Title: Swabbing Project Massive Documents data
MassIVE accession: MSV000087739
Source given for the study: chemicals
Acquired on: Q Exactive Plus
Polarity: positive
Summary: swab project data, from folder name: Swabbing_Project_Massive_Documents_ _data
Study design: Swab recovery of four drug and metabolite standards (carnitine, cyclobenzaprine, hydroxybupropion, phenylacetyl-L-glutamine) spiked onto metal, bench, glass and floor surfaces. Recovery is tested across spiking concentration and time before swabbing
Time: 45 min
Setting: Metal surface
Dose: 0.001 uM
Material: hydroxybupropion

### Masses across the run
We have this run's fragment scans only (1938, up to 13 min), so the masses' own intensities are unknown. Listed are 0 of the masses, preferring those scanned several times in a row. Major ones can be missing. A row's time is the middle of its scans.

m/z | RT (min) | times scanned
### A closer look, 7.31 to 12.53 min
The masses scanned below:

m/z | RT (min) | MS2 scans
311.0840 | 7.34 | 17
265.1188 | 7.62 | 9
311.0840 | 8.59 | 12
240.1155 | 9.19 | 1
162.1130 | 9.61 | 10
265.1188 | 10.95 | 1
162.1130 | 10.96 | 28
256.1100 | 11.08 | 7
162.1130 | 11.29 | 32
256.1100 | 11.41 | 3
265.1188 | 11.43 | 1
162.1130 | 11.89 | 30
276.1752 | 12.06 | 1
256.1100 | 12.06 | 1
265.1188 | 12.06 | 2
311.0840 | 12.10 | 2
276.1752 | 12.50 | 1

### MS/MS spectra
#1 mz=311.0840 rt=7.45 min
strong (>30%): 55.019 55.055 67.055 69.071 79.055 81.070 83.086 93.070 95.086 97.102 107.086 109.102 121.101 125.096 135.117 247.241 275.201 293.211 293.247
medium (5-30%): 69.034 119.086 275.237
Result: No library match. Formula candidates: C19H16ClO2+, score 0.46; C18H16O3P+, score 0.37. Fragments with one fitting formula: 119.086 C9H11+, 109.102 C8H13+, 107.086 C8H11+, 97.102 C7H13+, 95.086 C7H11+, 93.070 C7H9+, 83.086 C6H11+, 81.070 C6H9+, 79.055 C6H7+, 69.071 C5H9+, 69.034 C4H5O+, 67.055 C5H7+, 55.055 C4H7+, 55.019 C3H3O+.

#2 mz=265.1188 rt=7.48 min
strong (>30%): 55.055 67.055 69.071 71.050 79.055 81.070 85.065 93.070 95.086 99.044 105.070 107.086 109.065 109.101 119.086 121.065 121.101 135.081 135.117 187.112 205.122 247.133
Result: Likely formula C13H16N2O4 ([M+H]+, ion C13H17N2O4+). This scan alone may not settle the call. Confidence 0.73.
Fragment ions: 55.055 C4H7+; 67.055 C5H7+ (loss of C8H10N2O4); 69.071 C5H9+ (loss of C8H8N2O4); 71.050 C4H7O+ (loss of C9H10N2O3); 79.055 C6H7+ (loss of C7H10N2O4); 81.070 C6H9+ (loss of C7H8N2O4); 85.065 C5H9O+ (loss of C8H8N2O3); 93.070 C7H9+ (loss of C6H8N2O4); 95.086 C7H11+ (loss of C6H6N2O4); 99.044 C5H7O2+ (loss of C8H10N2O2); 105.070 C8H9+ (loss of C5H8N2O4); 107.086 C8H11+ (loss of C5H6N2O4); 109.065 C7H9O+ (loss of C6H8N2O3); 109.101 C8H13+ (loss of C5H4N2O4); 119.086 C9H11+ (loss of C4H6N2O4); 121.065 C8H9O+ (loss of C5H8N2O3); 121.101 C9H13+ (loss of C4H4N2O4); 135.081 C9H11O+ (loss of C4H6N2O3); 135.117 C10H15+ (loss of C3H2N2O4)
Structure candidates for C13H16N2O4 [M+H]+, most likely first: Phenylacetylglutamine, NC(=O)CCC(NC(=O)Cc1ccccc1)C(=O)O (23%); other (77%)

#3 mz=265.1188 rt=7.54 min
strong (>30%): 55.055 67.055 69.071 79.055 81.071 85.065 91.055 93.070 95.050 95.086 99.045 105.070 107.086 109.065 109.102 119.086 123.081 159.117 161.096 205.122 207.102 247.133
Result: Composition C13H17N2O4+; not identified further. Confidence 0.98. Likely class: Carboxylic acids and derivatives. This scan alone may not settle the call.
Fragment ions: 55.055 C4H7+; 67.055 C5H7+ (loss of C8H10N2O4); 69.071 C5H9+ (loss of C8H8N2O4); 79.055 C6H7+ (loss of C7H10N2O4); 81.071 C6H9+ (loss of C7H8N2O4); 85.065 C5H9O+ (loss of C8H8N2O3); 91.055 C7H7+ (loss of C6H10N2O4); 93.070 C7H9+ (loss of C6H8N2O4); 95.050 C6H7O+ (loss of C7H10N2O3); 95.086 C7H11+ (loss of C6H6N2O4); 99.045 C5H7O2+ (loss of C8H10N2O2); 105.070 C8H9+ (loss of C5H8N2O4); 107.086 C8H11+ (loss of C5H6N2O4); 109.065 C7H9O+ (loss of C6H8N2O3); 109.102 C8H13+ (loss of C5H4N2O4); 119.086 C9H11+ (loss of C4H6N2O4); 123.081 C8H11O+ (loss of C5H6N2O3); 159.117 C12H15+ (loss of CH2N2O4); 161.096 C11H13O+ (loss of C2H4N2O3); 207.102 C12H15O3+ (loss of CH2N2O)

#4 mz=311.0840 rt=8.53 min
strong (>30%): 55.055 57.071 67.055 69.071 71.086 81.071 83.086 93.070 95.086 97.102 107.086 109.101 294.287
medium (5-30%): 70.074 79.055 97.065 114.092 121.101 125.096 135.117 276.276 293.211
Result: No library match. No formula scored well. Fragments with one fitting formula: 114.092 C6H12NO+, 109.101 C8H13+, 107.086 C8H11+, 97.102 C7H13+, 95.086 C7H11+, 93.070 C7H9+, 83.086 C6H11+, 81.071 C6H9+, 79.055 C6H7+, 71.086 C5H11+, 69.071 C5H9+, 67.055 C5H7+, 57.071 C4H9+, 55.055 C4H7+.

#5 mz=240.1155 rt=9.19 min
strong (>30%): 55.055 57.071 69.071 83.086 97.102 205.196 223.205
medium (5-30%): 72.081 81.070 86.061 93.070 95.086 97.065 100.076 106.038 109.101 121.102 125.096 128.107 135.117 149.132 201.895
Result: Best ion formula, uncertain: C13H19ClNO+. Confidence 0.53.
Fragment ions: 55.055 C4H7+ (loss of C9H12ClNO); 57.071 C4H9+ (loss of C9H10ClNO); 69.071 C5H9+ (loss of C8H10ClNO); 72.081 C4H10N+ (loss of C9H9ClO); 81.070 C6H9+ (loss of C7H10ClNO); 83.086 C6H11+ (loss of C7H8ClNO); 86.061 C4H8NO+ (loss of C9H11Cl); 93.070 C7H9+ (loss of C6H10ClNO); 95.086 C7H11+ (loss of C6H8ClNO); 97.065 C6H9O+ (loss of C7H10ClN); 97.102 C7H13+ (loss of C6H6ClNO); 100.076 C5H10NO+ (loss of C8H9Cl); 109.101 C8H13+ (loss of C5H6ClNO); 121.102 C9H13+ (loss of C4H6ClNO); 125.096 C8H13O+ (loss of C5H6ClN); 128.107 C7H14NO+ (loss of C6H5Cl); 135.117 C10H15+ (loss of C3H4ClNO); 149.132 C11H17+ (loss of C2H2ClNO)

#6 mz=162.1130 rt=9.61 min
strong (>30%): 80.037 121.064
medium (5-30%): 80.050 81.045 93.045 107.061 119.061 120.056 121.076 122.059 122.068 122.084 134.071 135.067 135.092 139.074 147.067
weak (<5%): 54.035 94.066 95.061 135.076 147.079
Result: Composition C7H16NO3+; not identified further. This scan alone may not settle the call. Much of the strong signal is not assigned to this ion.

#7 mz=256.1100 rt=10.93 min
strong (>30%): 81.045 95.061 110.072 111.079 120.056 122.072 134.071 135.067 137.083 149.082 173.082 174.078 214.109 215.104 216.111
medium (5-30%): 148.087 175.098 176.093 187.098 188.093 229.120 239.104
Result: Probably not a sample metabolite as such: magnesium adduct ion, MgC18H16+. Confidence 0.51.

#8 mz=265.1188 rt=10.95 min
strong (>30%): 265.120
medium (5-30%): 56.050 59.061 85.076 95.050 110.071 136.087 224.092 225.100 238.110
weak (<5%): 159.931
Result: Best ion formula, uncertain: C13H17N2O4+. This scan alone may not settle the call. Confidence 0.77.
Fragment ions: 56.050 C3H6N+; 59.061 C2H7N2+; 85.076 C4H9N2+ (loss of C9H8O4); 95.050 C6H7O+ (loss of C7H10N2O3); 224.092 C11H14NO4+ (loss of C2H3N); 225.100 C11H15NO4+•; 265.120 C13H17N2O4+ (precursor)

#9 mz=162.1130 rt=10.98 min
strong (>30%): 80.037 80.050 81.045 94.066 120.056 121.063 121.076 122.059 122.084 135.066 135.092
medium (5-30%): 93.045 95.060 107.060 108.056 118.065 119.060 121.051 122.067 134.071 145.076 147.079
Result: Composition C7H16NO3+; not identified further. This scan alone may not settle the call. Much of the strong signal is not assigned to this ion.

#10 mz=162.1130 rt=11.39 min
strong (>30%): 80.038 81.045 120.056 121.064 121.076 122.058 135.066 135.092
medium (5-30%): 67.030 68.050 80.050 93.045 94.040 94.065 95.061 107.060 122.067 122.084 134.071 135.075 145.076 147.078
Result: Best ion formula, uncertain: C7H16NO3+. This spectrum alone may not be enough to confirm it. Much of the strong signal is not assigned to this ion.

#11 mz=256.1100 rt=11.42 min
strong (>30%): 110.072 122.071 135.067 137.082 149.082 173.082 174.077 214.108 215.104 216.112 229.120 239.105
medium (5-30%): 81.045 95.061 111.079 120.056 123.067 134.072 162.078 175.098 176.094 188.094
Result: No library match. No formula scored well. Fragments with one fitting formula: 95.061 C5H7N2+, 81.045 C4H5N2+.

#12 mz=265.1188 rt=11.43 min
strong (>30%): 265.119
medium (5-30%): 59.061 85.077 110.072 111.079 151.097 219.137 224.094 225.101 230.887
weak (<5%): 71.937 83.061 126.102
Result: Best ion formula, uncertain: C13H17N2O4+. This scan alone may not settle the call. Confidence 0.75.
Fragment ions: 59.061 C2H7N2+; 83.061 C4H7N2+ (loss of C9H10O4); 85.077 C4H9N2+ (loss of C9H8O4); 225.101 C11H15NO4+•; 265.119 C13H17N2O4+ (precursor)

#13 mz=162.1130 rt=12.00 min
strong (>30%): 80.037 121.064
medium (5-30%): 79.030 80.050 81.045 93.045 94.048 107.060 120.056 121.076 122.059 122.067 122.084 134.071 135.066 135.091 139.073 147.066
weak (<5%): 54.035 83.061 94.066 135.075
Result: Composition C7H16NO3+; not identified further. This scan alone may not settle the call. Much of the strong signal is not assigned to this ion.

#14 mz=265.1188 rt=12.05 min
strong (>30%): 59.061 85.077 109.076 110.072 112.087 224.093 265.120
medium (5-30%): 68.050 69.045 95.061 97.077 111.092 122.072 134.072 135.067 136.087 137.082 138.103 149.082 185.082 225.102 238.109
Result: Best ion formula, uncertain: C13H17N2O4+. This scan alone may not settle the call. Confidence 0.85.
Fragment ions: 59.061 C2H7N2+; 68.050 C4H6N+ (loss of C9H11NO4); 69.045 C3H5N2+ (loss of C10H12O4); 85.077 C4H9N2+ (loss of C9H8O4); 95.061 C5H7N2+ (loss of C8H10O4); 97.077 C5H9N2+ (loss of C8H8O4); 109.076 C6H9N2+ (loss of C7H8O4); 111.092 C6H11N2+ (loss of C7H6O4); 122.072 C8H10O+•; 135.067 C8H9NO+•; 137.082 C5H13O4+ (loss of C8H4N2); 185.082 C9H13O4+ (loss of C4H4N2); 224.093 C11H14NO4+ (loss of C2H3N); 238.109 C12H16NO4+ (loss of HCN); 265.120 C13H17N2O4+ (precursor)

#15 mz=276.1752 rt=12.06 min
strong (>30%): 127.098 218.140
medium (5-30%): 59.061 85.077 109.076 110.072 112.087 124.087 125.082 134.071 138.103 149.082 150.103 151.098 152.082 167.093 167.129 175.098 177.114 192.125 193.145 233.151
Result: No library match. No formula scored well. Fragments with one fitting formula: 85.077 C4H9N2+, 59.061 C2H7N2+.

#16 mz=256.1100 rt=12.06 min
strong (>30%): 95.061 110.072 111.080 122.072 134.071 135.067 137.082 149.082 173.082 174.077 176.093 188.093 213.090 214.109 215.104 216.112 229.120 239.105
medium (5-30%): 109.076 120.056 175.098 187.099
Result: Probably not a sample metabolite as such: magnesium adduct ion, MgC18H16+. Confidence 0.51.

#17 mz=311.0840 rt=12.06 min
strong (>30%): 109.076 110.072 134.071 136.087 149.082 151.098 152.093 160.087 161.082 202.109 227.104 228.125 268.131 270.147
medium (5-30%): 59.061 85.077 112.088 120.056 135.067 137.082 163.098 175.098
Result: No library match. No formula scored well. Fragments with one fitting formula: 109.076 C6H9N2+, 85.077 C4H9N2+, 59.061 C2H7N2+.

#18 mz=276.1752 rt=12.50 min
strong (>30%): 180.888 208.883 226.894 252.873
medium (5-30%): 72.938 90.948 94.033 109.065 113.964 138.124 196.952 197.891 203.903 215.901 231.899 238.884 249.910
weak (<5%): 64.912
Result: Best ion formula, uncertain: C20H22N+. Much of the strong signal is not assigned to this ion.

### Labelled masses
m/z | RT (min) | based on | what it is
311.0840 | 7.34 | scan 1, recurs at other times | not assigned (perhaps background, or a peak's tail)
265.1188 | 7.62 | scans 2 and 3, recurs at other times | probably C13H16N2O4 [M+H]+ (perhaps background, or a peak's tail)
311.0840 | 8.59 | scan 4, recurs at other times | not assigned (perhaps background, or a peak's tail)
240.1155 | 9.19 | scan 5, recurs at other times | tentatively C13H19ClNO+ (perhaps background, or a peak's tail)
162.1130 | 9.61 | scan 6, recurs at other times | probably C7H16NO3+ (the spectrum may be mixed) (perhaps background, or a peak's tail)
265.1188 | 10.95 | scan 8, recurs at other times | tentatively C13H17N2O4+ (perhaps background, or a peak's tail)
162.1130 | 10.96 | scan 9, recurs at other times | probably C7H16NO3+ (the spectrum may be mixed) (perhaps background, or a peak's tail)
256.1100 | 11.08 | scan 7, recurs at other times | probably a magnesium adduct ion (perhaps background, or a peak's tail)
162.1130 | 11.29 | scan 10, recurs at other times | tentatively C7H16NO3+ (the spectrum may be mixed) (perhaps background, or a peak's tail)
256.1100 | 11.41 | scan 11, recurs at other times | not assigned (perhaps background, or a peak's tail)
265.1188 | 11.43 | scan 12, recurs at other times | tentatively C13H17N2O4+ (perhaps background, or a peak's tail)
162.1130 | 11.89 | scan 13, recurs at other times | probably C7H16NO3+ (the spectrum may be mixed) (perhaps background, or a peak's tail)
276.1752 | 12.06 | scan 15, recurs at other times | not assigned (perhaps background, or a peak's tail)
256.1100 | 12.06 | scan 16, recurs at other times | probably a magnesium adduct ion (perhaps background, or a peak's tail)
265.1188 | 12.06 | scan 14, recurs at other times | tentatively C13H17N2O4+ (perhaps background, or a peak's tail)
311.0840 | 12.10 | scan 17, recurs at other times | not assigned (perhaps background, or a peak's tail)
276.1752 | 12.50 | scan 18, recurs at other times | tentatively C20H22N+ (the spectrum may be mixed) (perhaps background, or a peak's tail)